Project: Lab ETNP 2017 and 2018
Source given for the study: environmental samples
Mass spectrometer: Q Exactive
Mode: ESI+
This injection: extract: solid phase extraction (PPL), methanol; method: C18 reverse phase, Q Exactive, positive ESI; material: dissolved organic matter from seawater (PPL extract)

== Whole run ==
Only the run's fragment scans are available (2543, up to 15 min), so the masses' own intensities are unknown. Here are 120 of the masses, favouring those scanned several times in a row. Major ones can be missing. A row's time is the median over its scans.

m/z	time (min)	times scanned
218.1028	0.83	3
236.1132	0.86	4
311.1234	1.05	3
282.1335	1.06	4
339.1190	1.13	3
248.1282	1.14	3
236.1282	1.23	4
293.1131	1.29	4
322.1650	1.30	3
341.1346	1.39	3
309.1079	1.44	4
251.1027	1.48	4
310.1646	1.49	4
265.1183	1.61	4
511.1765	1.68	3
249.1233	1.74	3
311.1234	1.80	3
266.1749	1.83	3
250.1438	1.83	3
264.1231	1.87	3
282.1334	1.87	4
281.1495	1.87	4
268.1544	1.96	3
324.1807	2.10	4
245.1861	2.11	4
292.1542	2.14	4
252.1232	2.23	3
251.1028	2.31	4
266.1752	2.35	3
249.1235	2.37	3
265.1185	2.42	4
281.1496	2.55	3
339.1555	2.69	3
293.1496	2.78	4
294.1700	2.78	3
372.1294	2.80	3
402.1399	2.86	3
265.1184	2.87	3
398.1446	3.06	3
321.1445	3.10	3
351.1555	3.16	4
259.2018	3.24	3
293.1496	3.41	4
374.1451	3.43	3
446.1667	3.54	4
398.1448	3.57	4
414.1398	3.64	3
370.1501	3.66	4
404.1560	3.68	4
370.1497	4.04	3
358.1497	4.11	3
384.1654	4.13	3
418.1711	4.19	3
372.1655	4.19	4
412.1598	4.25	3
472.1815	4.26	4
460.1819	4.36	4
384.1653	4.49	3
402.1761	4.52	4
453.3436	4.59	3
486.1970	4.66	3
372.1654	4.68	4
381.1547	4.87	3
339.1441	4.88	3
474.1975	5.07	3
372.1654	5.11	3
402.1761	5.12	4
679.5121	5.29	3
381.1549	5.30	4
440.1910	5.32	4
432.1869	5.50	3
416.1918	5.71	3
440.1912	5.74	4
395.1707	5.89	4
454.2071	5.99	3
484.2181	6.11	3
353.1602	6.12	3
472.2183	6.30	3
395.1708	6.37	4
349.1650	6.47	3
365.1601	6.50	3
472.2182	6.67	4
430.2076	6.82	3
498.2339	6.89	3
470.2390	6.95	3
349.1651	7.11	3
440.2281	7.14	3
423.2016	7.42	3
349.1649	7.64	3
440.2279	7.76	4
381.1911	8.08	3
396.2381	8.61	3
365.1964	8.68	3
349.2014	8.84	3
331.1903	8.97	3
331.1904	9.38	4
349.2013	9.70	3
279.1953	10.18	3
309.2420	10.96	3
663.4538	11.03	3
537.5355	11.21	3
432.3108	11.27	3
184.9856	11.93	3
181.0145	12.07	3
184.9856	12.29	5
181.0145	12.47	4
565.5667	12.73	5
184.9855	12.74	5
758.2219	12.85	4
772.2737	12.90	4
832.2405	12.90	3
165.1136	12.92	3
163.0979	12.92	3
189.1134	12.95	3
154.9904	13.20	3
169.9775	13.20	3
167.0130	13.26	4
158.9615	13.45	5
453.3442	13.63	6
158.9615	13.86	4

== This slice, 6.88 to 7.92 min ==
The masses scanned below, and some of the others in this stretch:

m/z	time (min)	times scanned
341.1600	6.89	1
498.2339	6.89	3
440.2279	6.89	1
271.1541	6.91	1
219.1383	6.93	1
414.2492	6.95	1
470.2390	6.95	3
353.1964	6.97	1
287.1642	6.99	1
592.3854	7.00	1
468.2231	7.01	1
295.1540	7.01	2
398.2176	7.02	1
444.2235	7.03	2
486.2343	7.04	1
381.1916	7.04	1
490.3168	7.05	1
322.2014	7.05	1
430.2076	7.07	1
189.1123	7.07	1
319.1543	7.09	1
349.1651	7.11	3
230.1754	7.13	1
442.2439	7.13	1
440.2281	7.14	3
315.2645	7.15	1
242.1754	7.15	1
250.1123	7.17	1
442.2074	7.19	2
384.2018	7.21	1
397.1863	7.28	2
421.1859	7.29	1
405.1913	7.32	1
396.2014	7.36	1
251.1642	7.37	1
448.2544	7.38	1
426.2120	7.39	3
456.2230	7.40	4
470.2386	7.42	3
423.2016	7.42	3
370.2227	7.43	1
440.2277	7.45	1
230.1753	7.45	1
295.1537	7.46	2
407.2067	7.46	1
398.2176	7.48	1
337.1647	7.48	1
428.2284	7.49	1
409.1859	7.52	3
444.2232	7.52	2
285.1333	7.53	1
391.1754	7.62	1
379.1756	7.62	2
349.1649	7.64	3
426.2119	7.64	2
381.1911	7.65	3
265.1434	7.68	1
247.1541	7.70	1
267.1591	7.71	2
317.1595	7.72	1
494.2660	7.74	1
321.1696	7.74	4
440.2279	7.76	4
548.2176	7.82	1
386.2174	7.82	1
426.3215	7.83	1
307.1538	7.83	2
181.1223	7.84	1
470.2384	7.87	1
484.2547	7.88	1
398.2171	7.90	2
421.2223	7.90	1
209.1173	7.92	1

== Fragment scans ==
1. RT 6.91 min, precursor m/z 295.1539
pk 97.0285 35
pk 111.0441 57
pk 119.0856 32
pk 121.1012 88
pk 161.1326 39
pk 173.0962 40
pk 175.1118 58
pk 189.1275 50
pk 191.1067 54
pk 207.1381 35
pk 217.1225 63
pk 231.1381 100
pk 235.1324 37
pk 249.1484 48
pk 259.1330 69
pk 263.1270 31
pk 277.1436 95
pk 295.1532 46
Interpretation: Likely formula C16H22O5 ([M+H]+, ion C16H23O5+).
Fragment ions:
  295.1532 = precursor
  277.1436 = C16H21O4+
  263.1270 = C15H19O4+
  259.1330 = C16H19O3+
  249.1484 = C15H21O3+
  235.1324 = C14H19O3+
  231.1381 = C15H19O2+
  217.1225 = C14H17O2+
  207.1381 = C13H19O2+
  191.1067 = C12H15O2+
  189.1275 = C13H17O+
  175.1118 = C12H15O+
  173.0962 = C12H13O+
  161.1326 = C12H17+
  121.1012 = C9H13+
  119.0856 = C9H11+
  111.0441 = C6H7O2+
  97.0285 = C5H5O2+

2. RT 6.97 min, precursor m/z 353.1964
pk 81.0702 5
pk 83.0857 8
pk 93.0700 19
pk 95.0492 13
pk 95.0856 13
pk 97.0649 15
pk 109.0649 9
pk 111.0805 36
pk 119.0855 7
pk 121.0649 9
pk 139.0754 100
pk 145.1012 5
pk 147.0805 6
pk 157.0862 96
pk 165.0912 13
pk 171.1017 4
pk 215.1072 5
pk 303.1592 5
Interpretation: Ion formula C19H29O6+; adduct and structure open.
Fragment ions:
  303.1592 = C18H23O4+
  171.1017 = C9H15O3+
  165.0912 = C10H13O2+
  157.0862 = C8H13O3+
  147.0805 = C10H11O+
  145.1012 = C11H13+
  139.0754 = C8H11O2+
  121.0649 = C8H9O+
  119.0855 = C9H11+
  111.0805 = C7H11O+
  109.0649 = C7H9O+
  97.0649 = C6H9O+
  95.0856 = C7H11+
  95.0492 = C6H7O+
  93.0700 = C7H9+
  83.0857 = C6H11+
  81.0702 = C6H9+

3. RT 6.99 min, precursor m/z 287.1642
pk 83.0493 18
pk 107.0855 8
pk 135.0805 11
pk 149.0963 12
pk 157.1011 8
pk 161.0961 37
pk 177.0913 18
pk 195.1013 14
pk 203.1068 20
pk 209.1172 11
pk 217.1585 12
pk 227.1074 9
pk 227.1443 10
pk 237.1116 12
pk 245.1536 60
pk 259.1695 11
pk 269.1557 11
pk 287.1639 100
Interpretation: Ion formula C18H23O3+; adduct and structure open.
Fragment ions:
  287.1639 = precursor
  259.1695 = C17H23O2+
  245.1536 = C16H21O2+
  227.1074 = C15H15O2+
  217.1585 = C15H21O+
  209.1172 = C12H17O3+
  203.1068 = C13H15O2+
  195.1013 = C11H15O3+
  177.0913 = C11H13O2+
  161.0961 = C11H13O+
  157.1011 = C12H13+
  149.0963 = C10H13O+
  135.0805 = C9H11O+
  107.0855 = C8H11+
  83.0493 = C5H7O+

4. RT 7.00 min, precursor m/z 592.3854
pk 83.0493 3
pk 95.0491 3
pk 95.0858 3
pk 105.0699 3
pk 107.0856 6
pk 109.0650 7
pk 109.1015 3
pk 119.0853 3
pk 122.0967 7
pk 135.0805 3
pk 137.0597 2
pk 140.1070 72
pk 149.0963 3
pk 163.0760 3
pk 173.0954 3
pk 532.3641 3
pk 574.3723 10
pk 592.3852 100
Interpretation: The ion is best explained as C33H54NO8+.
Fragment ions:
  592.3852 = precursor
  574.3723 = C33H52NO7+
  532.3641 = C31H50NO6+
  149.0963 = C10H13O+
  140.1070 = C8H14NO+
  135.0805 = C9H11O+
  122.0967 = C8H12N+
  109.0650 = C7H9O+
  107.0856 = C8H11+
  105.0699 = C8H9+
  95.0491 = C6H7O+
  83.0493 = C5H7O+

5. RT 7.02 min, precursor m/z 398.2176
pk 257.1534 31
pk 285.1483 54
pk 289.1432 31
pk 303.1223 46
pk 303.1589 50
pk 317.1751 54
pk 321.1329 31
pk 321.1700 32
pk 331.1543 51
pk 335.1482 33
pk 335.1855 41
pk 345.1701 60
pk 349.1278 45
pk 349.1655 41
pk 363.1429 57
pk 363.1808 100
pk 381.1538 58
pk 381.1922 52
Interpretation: Likely formula C20H28O7 ([M+NH4]+, ion C20H32NO7+).
Fragment ions:
  381.1922 = C20H29O7+
  363.1808 = C20H27O6+
  349.1655 = C19H25O6+
  345.1701 = C20H25O5+
  335.1855 = C19H27O5+
  335.1482 = C18H23O6+
  331.1543 = C19H23O5+
  321.1700 = C18H25O5+
  321.1329 = C17H21O6+
  317.1751 = C19H25O4+
  303.1589 = C18H23O4+
  303.1223 = C17H19O5+
  289.1432 = C17H21O4+
  285.1483 = C18H21O3+
  257.1534 = C17H21O2+

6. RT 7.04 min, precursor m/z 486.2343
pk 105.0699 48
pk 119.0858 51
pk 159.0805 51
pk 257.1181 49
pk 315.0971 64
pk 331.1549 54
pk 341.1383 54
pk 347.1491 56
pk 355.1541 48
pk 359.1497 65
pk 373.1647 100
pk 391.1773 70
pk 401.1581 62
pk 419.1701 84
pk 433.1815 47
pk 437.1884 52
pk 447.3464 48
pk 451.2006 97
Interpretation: Likely formula C23H32O10 ([M+NH4]+, ion C23H36NO10+).
Fragment ions:
  419.1701 = C22H27O8+
  401.1581 = C22H25O7+
  373.1647 = C21H25O6+
  359.1497 = C20H23O6+
  355.1541 = C21H23O5+
  341.1383 = C20H21O5+
  257.1181 = C16H17O3+
  159.0805 = C11H11O+
  119.0858 = C9H11+
  105.0699 = C8H9+

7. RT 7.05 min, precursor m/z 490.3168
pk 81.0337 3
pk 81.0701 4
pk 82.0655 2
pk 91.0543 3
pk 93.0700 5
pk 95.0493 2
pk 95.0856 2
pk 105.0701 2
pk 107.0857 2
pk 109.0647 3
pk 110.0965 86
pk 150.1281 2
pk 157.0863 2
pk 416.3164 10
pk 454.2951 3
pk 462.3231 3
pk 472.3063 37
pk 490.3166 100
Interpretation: Ion formula C28H44NO6+; adduct and structure open.
Fragment ions:
  490.3166 = precursor
  472.3063 = C28H42NO5+
  416.3164 = C26H42NO3+
  110.0965 = C7H12N+
  93.0700 = C7H9+
  81.0701 = C6H9+

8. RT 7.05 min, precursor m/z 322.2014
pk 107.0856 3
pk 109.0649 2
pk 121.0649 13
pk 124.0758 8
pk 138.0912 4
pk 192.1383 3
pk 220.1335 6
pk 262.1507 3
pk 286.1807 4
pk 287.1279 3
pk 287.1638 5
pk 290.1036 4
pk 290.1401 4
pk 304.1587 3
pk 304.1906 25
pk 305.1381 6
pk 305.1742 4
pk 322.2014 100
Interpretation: Ion formula C18H28NO4+; adduct and structure open.
Fragment ions:
  322.2014 = precursor
  305.1742 = C18H25O4+
  304.1906 = C18H26NO3+
  287.1638 = C18H23O3+
  286.1807 = C18H24NO2+
  220.1335 = C13H18NO2+
  192.1383 = C12H18NO+
  138.0912 = C8H12NO+
  124.0758 = C7H10NO+
  121.0649 = C8H9O+
  109.0649 = C7H9O+
  107.0856 = C8H11+

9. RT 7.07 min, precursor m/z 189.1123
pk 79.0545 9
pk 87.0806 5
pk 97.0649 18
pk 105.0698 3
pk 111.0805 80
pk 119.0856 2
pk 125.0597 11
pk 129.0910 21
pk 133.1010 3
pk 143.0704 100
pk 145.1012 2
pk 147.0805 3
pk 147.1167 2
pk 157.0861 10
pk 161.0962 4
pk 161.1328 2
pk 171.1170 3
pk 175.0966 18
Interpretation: Likely formula C9H16O4 ([M+H]+, ion C9H17O4+).
Fragment ions:
  175.0966 = C8H15O4+
  157.0861 = C8H13O3+
  143.0704 = C7H11O3+
  129.0910 = C7H13O2+
  125.0597 = C7H9O2+
  111.0805 = C7H11O+
  97.0649 = C6H9O+
  87.0806 = C5H11O+
  79.0545 = C6H7+

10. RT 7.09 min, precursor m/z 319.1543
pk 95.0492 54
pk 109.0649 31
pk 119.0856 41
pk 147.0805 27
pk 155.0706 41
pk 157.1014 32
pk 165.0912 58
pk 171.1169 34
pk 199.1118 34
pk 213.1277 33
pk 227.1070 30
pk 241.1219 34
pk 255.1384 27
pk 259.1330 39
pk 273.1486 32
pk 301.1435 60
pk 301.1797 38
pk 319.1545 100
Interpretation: Ion formula C18H23O5+; adduct and structure open.
Fragment ions:
  319.1545 = precursor
  301.1435 = C18H21O4+
  273.1486 = C17H21O3+
  259.1330 = C16H19O3+
  255.1384 = C17H19O2+
  241.1219 = C16H17O2+
  227.1070 = C15H15O2+
  213.1277 = C15H17O+
  199.1118 = C14H15O+
  171.1169 = C13H15+
  165.0912 = C10H13O2+
  157.1014 = C12H13+
  155.0706 = C8H11O3+
  147.0805 = C10H11O+
  119.0856 = C9H11+
  109.0649 = C7H9O+
  95.0492 = C6H7O+

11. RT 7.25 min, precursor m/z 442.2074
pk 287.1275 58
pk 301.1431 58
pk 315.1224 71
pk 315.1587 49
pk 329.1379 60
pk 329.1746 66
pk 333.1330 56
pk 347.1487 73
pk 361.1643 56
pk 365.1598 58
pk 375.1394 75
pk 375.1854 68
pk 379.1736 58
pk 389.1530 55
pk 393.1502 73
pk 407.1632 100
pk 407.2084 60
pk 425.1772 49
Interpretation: Likely formula C21H28O9 ([M+NH4]+, ion C21H32NO9+).
Fragment ions:
  379.1736 = C20H27O7+
  365.1598 = C19H25O7+
  361.1643 = C20H25O6+
  347.1487 = C19H23O6+
  333.1330 = C18H21O6+
  329.1746 = C20H25O4+
  329.1379 = C19H21O5+
  315.1587 = C19H23O4+
  315.1224 = C18H19O5+
  301.1431 = C18H21O4+

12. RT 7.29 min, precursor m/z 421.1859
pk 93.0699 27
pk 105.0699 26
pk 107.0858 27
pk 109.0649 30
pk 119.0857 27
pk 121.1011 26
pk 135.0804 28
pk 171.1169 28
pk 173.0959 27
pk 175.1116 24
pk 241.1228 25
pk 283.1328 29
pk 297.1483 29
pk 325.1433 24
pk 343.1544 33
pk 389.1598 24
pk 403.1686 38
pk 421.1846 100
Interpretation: Likely formula C22H28O8 ([M+H]+, ion C22H29O8+).
Fragment ions:
  421.1846 = precursor
  389.1598 = C21H25O7+
  343.1544 = C20H23O5+
  325.1433 = C20H21O4+
  297.1483 = C19H21O3+
  283.1328 = C18H19O3+
  241.1228 = C16H17O2+
  175.1116 = C12H15O+
  173.0959 = C12H13O+
  171.1169 = C13H15+
  135.0804 = C9H11O+
  121.1011 = C9H13+
  119.0857 = C9H11+
  109.0649 = C7H9O+
  107.0858 = C8H11+
  105.0699 = C8H9+
  93.0699 = C7H9+

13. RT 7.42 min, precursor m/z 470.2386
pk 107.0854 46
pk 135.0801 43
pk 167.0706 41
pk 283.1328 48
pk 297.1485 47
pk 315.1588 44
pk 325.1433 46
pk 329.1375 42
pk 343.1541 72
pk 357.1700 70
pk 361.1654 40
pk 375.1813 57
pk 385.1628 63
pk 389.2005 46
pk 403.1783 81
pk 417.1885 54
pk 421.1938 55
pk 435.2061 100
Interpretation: Likely formula C23H32O9 ([M+NH4]+, ion C23H36NO9+).
Fragment ions:
  375.1813 = C21H27O6+
  361.1654 = C20H25O6+
  357.1700 = C21H25O5+
  343.1541 = C20H23O5+
  325.1433 = C20H21O4+
  167.0706 = C9H11O3+
  135.0801 = C9H11O+
  107.0854 = C8H11+

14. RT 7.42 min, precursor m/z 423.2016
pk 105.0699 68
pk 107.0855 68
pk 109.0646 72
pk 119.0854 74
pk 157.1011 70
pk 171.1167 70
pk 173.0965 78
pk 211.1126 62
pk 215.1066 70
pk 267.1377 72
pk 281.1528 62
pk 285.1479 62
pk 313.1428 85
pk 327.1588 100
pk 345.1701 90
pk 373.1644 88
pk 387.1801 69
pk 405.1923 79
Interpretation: Likely formula C22H30O8 ([M+H]+, ion C22H31O8+). This scan alone may not settle the call.
Fragment ions:
  405.1923 = C22H29O7+
  387.1801 = C22H27O6+
  373.1644 = C21H25O6+
  345.1701 = C20H25O5+
  327.1588 = C20H23O4+
  313.1428 = C19H21O4+
  285.1479 = C18H21O3+
  281.1528 = C19H21O2+
  215.1066 = C14H15O2+
  211.1126 = C15H15O+
  173.0965 = C12H13O+
  171.1167 = C13H15+
  157.1011 = C12H13+
  119.0854 = C9H11+
  109.0646 = C7H9O+
  107.0855 = C8H11+
  105.0699 = C8H9+

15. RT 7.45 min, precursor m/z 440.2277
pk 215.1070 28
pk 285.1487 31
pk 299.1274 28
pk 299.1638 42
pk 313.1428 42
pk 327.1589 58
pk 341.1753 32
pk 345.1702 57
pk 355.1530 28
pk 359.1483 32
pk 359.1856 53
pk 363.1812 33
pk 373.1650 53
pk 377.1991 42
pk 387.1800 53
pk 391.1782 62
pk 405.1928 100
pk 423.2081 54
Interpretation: Appears at about the same time as scan 14, and the two masses fit one molecule, C22H30O8, as [M+H]+ there and [M+NH4]+ here. So this ion is probably C22H34NO8+.
Fragment ions:
  387.1800 = C22H27O6+
  373.1650 = C21H25O6+
  363.1812 = C20H27O6+
  359.1856 = C21H27O5+
  359.1483 = C20H23O6+
  355.1530 = C21H23O5+
  345.1702 = C20H25O5+
  341.1753 = C21H25O4+
  327.1589 = C20H23O4+
  313.1428 = C19H21O4+
  299.1638 = C19H23O3+
  215.1070 = C14H15O2+

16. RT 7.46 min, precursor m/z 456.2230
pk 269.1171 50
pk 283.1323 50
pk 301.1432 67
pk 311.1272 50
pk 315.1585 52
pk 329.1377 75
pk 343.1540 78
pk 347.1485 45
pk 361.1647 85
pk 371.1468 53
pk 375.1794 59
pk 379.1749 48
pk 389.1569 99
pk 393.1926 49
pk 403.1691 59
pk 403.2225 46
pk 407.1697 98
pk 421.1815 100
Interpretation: Likely formula C22H30O9 ([M+NH4]+, ion C22H34NO9+).
Fragment ions:
  407.1697 = C21H27O8+
  379.1749 = C20H27O7+
  375.1794 = C21H27O6+
  361.1647 = C20H25O6+
  347.1485 = C19H23O6+
  343.1540 = C20H23O5+
  329.1377 = C19H21O5+
  315.1585 = C19H23O4+
  311.1272 = C19H19O4+

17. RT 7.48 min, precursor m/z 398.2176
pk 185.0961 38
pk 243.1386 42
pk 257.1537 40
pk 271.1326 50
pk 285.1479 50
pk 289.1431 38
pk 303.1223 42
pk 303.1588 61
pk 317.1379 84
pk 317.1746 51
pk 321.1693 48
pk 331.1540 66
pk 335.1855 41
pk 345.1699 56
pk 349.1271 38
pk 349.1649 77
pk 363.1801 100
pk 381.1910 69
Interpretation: Likely formula C20H28O7 ([M+NH4]+, ion C20H32NO7+).
Fragment ions:
  381.1910 = C20H29O7+
  363.1801 = C20H27O6+
  349.1649 = C19H25O6+
  345.1699 = C20H25O5+
  335.1855 = C19H27O5+
  331.1540 = C19H23O5+
  321.1693 = C18H25O5+
  317.1746 = C19H25O4+
  317.1379 = C18H21O5+
  303.1588 = C18H23O4+
  303.1223 = C17H19O5+
  289.1431 = C17H21O4+
  285.1479 = C18H21O3+
  271.1326 = C17H19O3+
  257.1537 = C17H21O2+
  185.0961 = C13H13O+

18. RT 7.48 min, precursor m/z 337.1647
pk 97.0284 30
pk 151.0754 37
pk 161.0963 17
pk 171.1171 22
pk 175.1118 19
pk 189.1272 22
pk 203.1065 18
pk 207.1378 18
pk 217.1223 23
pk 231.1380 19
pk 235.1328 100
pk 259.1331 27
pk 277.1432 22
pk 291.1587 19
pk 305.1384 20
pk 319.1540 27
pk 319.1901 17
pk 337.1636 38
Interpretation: Ion formula C18H25O6+; adduct and structure open.
Fragment ions:
  337.1636 = precursor
  319.1540 = C18H23O5+
  305.1384 = C17H21O5+
  291.1587 = C17H23O4+
  277.1432 = C16H21O4+
  259.1331 = C16H19O3+
  235.1328 = C14H19O3+
  231.1380 = C15H19O2+
  217.1223 = C14H17O2+
  207.1378 = C13H19O2+
  203.1065 = C13H15O2+
  189.1272 = C13H17O+
  175.1118 = C12H15O+
  171.1171 = C13H15+
  161.0963 = C11H13O+
  151.0754 = C9H11O2+
  97.0284 = C5H5O2+

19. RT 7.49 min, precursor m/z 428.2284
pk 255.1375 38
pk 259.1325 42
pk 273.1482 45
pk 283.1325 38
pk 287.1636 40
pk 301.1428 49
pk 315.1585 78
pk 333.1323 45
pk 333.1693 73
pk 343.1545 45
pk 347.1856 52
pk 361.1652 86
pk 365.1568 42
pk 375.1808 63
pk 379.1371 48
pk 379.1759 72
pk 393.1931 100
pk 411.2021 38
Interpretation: Likely formula C21H30O8 ([M+NH4]+, ion C21H34NO8+).
Fragment ions:
  411.2021 = C21H31O8+
  379.1759 = C20H27O7+
  375.1808 = C21H27O6+
  361.1652 = C20H25O6+
  347.1856 = C20H27O5+
  343.1545 = C20H23O5+
  333.1693 = C19H25O5+
  333.1323 = C18H21O6+
  315.1585 = C19H23O4+
  301.1428 = C18H21O4+
  287.1636 = C18H23O3+
  283.1325 = C18H19O3+

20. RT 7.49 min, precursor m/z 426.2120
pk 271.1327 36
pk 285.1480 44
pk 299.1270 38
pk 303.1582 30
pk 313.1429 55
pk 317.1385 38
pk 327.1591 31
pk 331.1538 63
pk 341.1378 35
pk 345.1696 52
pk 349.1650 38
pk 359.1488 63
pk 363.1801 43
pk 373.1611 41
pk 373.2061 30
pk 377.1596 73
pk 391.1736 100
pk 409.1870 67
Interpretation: Likely formula C21H28O8 ([M+NH4]+, ion C21H32NO8+).
Fragment ions:
  409.1870 = C21H29O8+
  391.1736 = C21H27O7+
  377.1596 = C20H25O7+
  363.1801 = C20H27O6+
  359.1488 = C20H23O6+
  349.1650 = C19H25O6+
  345.1696 = C20H25O5+
  341.1378 = C20H21O5+
  331.1538 = C19H23O5+
  327.1591 = C20H23O4+
  317.1385 = C18H21O5+
  313.1429 = C19H21O4+
  303.1582 = C18H23O4+
  299.1270 = C18H19O4+
  285.1480 = C18H21O3+

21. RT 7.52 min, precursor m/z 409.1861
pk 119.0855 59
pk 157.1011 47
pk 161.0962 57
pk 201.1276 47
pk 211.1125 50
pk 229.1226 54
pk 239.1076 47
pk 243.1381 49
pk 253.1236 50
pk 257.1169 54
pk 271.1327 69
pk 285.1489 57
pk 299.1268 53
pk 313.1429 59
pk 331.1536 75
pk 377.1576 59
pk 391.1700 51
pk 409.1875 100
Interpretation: Tentative composition C21H29O8+.
Fragment ions:
  409.1875 = precursor
  331.1536 = C19H23O5+
  313.1429 = C19H21O4+
  299.1268 = C18H19O4+
  285.1489 = C18H21O3+
  271.1327 = C17H19O3+
  257.1169 = C16H17O3+
  243.1381 = C16H19O2+
  229.1226 = C15H17O2+
  211.1125 = C15H15O+
  201.1276 = C14H17O+
  161.0962 = C11H13O+
  157.1011 = C12H13+
  119.0855 = C9H11+

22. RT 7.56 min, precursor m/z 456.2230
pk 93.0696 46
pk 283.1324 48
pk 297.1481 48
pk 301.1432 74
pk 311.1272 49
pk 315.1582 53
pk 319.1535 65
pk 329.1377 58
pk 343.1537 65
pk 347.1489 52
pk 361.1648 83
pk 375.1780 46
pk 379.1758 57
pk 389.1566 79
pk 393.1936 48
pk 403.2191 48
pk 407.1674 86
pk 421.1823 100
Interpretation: Ion formula C22H34NO9+; adduct and structure open.
Fragment ions:
  403.2191 = C19H33NO8+•
  379.1758 = C20H27O7+
  361.1648 = C20H25O6+
  347.1489 = C19H23O6+
  343.1537 = C20H23O5+
  329.1377 = C19H21O5+
  319.1535 = C18H23O5+
  315.1582 = C19H23O4+
  311.1272 = C19H19O4+
  297.1481 = C19H21O3+
  93.0696 = C7H9+

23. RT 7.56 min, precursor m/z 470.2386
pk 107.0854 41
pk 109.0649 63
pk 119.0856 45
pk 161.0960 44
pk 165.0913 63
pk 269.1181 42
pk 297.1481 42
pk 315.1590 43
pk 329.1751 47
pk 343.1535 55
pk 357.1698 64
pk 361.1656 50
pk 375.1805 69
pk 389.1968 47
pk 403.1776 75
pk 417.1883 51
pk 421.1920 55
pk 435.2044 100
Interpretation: Likely formula C23H32O9 ([M+NH4]+, ion C23H36NO9+).
Fragment ions:
  389.1968 = C22H29O6+
  375.1805 = C21H27O6+
  361.1656 = C20H25O6+
  357.1698 = C21H25O5+
  343.1535 = C20H23O5+
  329.1751 = C20H25O4+
  165.0913 = C10H13O2+
  161.0960 = C11H13O+
  119.0856 = C9H11+
  109.0649 = C7H9O+
  107.0854 = C8H11+

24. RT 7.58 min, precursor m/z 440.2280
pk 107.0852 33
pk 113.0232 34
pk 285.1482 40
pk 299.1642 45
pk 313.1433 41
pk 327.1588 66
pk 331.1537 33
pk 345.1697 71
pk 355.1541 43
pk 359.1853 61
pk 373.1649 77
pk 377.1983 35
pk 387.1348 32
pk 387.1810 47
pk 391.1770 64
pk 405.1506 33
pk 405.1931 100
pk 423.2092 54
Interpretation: Ion formula C22H34NO8+; adduct and structure open.
Fragment ions:
  387.1810 = C22H27O6+
  373.1649 = C21H25O6+
  359.1853 = C21H27O5+
  355.1541 = C21H23O5+
  345.1697 = C20H25O5+
  331.1537 = C19H23O5+
  327.1588 = C20H23O4+
  313.1433 = C19H21O4+
  299.1642 = C19H23O3+
  113.0232 = C5H5O3+
  107.0852 = C8H11+

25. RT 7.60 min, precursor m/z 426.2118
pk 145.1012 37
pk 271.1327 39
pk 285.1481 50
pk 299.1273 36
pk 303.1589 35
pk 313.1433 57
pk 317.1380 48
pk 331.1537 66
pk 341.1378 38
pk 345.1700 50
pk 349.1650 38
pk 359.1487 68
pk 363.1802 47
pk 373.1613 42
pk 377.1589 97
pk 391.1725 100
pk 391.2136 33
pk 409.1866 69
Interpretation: Likely formula C21H28O8 ([M+NH4]+, ion C21H32NO8+).
Fragment ions:
  409.1866 = C21H29O8+
  377.1589 = C20H25O7+
  363.1802 = C20H27O6+
  359.1487 = C20H23O6+
  349.1650 = C19H25O6+
  345.1700 = C20H25O5+
  341.1378 = C20H21O5+
  331.1537 = C19H23O5+
  317.1380 = C18H21O5+
  313.1433 = C19H21O4+
  303.1589 = C18H23O4+
  299.1273 = C18H19O4+
  285.1481 = C18H21O3+
  145.1012 = C11H13+

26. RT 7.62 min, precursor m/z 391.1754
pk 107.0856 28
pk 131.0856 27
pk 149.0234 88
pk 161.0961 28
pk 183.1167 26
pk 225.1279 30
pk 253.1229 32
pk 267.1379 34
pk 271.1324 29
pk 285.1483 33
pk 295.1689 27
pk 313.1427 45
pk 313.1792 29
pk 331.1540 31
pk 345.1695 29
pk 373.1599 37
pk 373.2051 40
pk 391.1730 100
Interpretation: Likely formula C21H26O7 ([M+H]+, ion C21H27O7+).
Fragment ions:
  391.1730 = precursor
  345.1695 = C20H25O5+
  331.1540 = C19H23O5+
  313.1792 = C20H25O3+
  313.1427 = C19H21O4+
  295.1689 = C20H23O2+
  285.1483 = C18H21O3+
  271.1324 = C17H19O3+
  267.1379 = C18H19O2+
  253.1229 = C17H17O2+
  225.1279 = C16H17O+
  183.1167 = C14H15+
  161.0961 = C11H13O+
  149.0234 = C8H5O3+
  131.0856 = C10H11+
  107.0856 = C8H11+

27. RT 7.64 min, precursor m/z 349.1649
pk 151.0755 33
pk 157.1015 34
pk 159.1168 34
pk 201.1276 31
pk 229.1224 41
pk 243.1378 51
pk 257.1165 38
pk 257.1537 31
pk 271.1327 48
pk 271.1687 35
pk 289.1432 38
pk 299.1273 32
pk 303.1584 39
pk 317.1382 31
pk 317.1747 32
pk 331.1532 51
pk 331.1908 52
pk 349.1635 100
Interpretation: Ion formula C19H25O6+; adduct and structure open.
Fragment ions:
  349.1635 = precursor
  331.1532 = C19H23O5+
  317.1382 = C18H21O5+
  303.1584 = C18H23O4+
  299.1273 = C18H19O4+
  289.1432 = C17H21O4+
  271.1687 = C18H23O2+
  271.1327 = C17H19O3+
  257.1537 = C17H21O2+
  257.1165 = C16H17O3+
  243.1378 = C16H19O2+
  229.1224 = C15H17O2+
  201.1276 = C14H17O+
  159.1168 = C12H15+
  157.1015 = C12H13+
  151.0755 = C9H11O2+

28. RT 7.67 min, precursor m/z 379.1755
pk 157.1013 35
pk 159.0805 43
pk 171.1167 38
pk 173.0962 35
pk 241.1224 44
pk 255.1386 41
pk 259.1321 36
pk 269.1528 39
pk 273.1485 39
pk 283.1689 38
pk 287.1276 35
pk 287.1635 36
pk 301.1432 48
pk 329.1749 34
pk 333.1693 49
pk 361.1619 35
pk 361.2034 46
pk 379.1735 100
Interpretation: Likely formula C20H26O7 ([M+H]+, ion C20H27O7+).
Fragment ions:
  379.1735 = precursor
  333.1693 = C19H25O5+
  301.1432 = C18H21O4+
  287.1635 = C18H23O3+
  287.1276 = C17H19O4+
  283.1689 = C19H23O2+
  273.1485 = C17H21O3+
  269.1528 = C18H21O2+
  259.1321 = C16H19O3+
  255.1386 = C17H19O2+
  241.1224 = C16H17O2+
  173.0962 = C12H13O+
  171.1167 = C13H15+
  159.0805 = C11H11O+
  157.1013 = C12H13+

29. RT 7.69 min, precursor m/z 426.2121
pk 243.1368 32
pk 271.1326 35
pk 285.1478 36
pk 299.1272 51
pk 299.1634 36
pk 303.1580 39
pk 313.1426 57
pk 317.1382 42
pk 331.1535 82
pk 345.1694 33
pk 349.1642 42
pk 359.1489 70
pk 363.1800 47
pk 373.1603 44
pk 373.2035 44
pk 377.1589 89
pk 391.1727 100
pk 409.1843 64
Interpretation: Likely formula C21H28O8 ([M+NH4]+, ion C21H32NO8+).
Fragment ions:
  409.1843 = C21H29O8+
  377.1589 = C20H25O7+
  363.1800 = C20H27O6+
  359.1489 = C20H23O6+
  349.1642 = C19H25O6+
  345.1694 = C20H25O5+
  331.1535 = C19H23O5+
  317.1382 = C18H21O5+
  313.1426 = C19H21O4+
  303.1580 = C18H23O4+
  299.1634 = C19H23O3+
  299.1272 = C18H19O4+
  285.1478 = C18H21O3+

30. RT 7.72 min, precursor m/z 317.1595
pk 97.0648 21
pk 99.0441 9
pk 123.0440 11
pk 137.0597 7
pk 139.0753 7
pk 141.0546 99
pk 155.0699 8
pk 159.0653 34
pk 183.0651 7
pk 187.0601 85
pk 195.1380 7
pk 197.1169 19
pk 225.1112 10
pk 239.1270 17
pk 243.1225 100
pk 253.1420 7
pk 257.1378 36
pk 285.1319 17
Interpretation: Likely formula C15H24O7 ([M+H]+, ion C15H25O7+).
Fragment ions:
  257.1378 = C13H21O5+
  243.1225 = C12H19O5+
  239.1270 = C13H19O4+
  225.1112 = C12H17O4+
  197.1169 = C11H17O3+
  195.1380 = C12H19O2+
  187.0601 = C8H11O5+
  183.0651 = C9H11O4+
  159.0653 = C7H11O4+
  155.0699 = C8H11O3+
  141.0546 = C7H9O3+
  139.0753 = C8H11O2+
  137.0597 = C8H9O2+
  123.0440 = C7H7O2+
  99.0441 = C5H7O2+
  97.0648 = C6H9O+

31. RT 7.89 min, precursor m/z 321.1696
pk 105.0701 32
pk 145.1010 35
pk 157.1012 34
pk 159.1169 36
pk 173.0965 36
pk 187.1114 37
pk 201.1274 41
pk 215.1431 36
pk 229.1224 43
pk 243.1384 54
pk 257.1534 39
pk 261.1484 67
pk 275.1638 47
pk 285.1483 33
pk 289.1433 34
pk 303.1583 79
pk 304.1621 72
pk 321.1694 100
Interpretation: Likely formula C18H24O5 ([M+H]+, ion C18H25O5+).
Fragment ions:
  321.1694 = precursor
  303.1583 = C18H23O4+
  289.1433 = C17H21O4+
  285.1483 = C18H21O3+
  275.1638 = C17H23O3+
  261.1484 = C16H21O3+
  257.1534 = C17H21O2+
  243.1384 = C16H19O2+
  229.1224 = C15H17O2+
  215.1431 = C15H19O+
  201.1274 = C14H17O+
  187.1114 = C13H15O+
  173.0965 = C12H13O+
  159.1169 = C12H15+
  157.1012 = C12H13+
  145.1010 = C11H13+
  105.0701 = C8H9+

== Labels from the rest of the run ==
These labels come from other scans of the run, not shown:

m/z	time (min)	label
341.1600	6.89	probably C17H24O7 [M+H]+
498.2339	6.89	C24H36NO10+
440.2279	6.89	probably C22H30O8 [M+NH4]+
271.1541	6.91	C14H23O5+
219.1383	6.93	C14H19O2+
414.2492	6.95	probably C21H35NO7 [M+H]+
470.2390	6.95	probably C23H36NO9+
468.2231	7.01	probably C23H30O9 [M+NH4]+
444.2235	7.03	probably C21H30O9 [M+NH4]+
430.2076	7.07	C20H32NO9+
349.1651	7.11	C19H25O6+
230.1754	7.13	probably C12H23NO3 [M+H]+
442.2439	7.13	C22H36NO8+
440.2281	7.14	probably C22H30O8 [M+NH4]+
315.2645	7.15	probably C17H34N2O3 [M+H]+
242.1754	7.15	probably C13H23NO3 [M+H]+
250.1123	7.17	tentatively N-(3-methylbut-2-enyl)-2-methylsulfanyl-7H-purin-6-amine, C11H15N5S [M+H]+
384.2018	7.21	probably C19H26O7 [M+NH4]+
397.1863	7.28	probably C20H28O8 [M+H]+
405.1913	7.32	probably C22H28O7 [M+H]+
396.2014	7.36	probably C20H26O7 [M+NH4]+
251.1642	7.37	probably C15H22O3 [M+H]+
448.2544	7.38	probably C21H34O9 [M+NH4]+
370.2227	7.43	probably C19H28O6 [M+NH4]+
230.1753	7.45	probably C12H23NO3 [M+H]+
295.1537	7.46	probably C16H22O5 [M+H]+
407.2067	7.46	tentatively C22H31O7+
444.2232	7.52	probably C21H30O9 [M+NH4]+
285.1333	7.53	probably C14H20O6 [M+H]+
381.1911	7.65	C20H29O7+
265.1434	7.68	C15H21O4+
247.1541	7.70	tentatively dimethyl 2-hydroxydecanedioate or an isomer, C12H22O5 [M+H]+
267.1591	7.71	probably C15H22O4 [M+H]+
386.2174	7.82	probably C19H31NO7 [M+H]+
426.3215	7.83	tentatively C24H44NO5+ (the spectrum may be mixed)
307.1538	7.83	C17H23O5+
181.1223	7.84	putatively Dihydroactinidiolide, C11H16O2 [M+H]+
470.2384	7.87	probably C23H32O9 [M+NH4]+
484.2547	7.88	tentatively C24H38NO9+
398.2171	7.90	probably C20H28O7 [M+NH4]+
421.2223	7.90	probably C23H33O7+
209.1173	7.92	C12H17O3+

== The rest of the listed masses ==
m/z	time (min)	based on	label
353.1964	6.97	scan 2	C19H29O6+
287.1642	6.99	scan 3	C18H23O3+
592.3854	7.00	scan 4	C33H54NO8+
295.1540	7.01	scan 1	probably C16H22O5 [M+H]+
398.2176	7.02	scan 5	probably C20H28O7 [M+NH4]+
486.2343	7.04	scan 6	probably C23H32O10 [M+NH4]+
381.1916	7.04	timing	probably [M+H]+ of the molecule that gives 398.2176 (C20H28O7)
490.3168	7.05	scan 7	C28H44NO6+
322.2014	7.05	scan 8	C18H28NO4+
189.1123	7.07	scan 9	probably C9H16O4 [M+H]+
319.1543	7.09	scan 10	C18H23O5+
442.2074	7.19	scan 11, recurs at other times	probably C21H28O9 [M+NH4]+ (perhaps background, or a peak's tail)
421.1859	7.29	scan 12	probably C22H28O8 [M+H]+
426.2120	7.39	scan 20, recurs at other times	probably C21H28O8 [M+NH4]+ (perhaps background, or a peak's tail)
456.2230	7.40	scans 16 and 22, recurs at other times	probably C22H30O9 [M+NH4]+ (perhaps background, or a peak's tail)
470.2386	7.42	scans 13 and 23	probably C23H32O9 [M+NH4]+
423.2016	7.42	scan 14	probably C22H30O8 [M+H]+
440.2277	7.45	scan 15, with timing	probably [M+NH4]+ of the molecule that gives 423.2016 (C22H30O8)
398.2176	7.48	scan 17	probably C20H28O7 [M+NH4]+
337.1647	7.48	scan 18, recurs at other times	C18H25O6+ (perhaps background, or a peak's tail)
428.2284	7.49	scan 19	probably C21H30O8 [M+NH4]+
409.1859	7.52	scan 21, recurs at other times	tentatively C21H29O8+ (perhaps background, or a peak's tail)
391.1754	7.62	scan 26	probably C21H26O7 [M+H]+
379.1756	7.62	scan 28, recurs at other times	probably C20H26O7 [M+H]+ (perhaps background, or a peak's tail)
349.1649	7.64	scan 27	C19H25O6+
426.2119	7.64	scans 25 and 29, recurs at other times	probably C21H28O8 [M+NH4]+ (perhaps background, or a peak's tail)
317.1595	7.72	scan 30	probably C15H24O7 [M+H]+
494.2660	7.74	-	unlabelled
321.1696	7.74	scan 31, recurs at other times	probably C18H24O5 [M+H]+ (perhaps background, or a peak's tail)
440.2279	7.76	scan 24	C22H34NO8+
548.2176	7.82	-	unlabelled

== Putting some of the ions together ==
- At 7.02 min, 2 masses probably come from one molecule, C20H28O7: 398.2176 [M+NH4]+ and 381.1916 [M+H]+.
- At 7.42 min, 2 masses probably come from one molecule, C22H30O8: 423.2016 [M+H]+ and 440.2277 [M+NH4]+.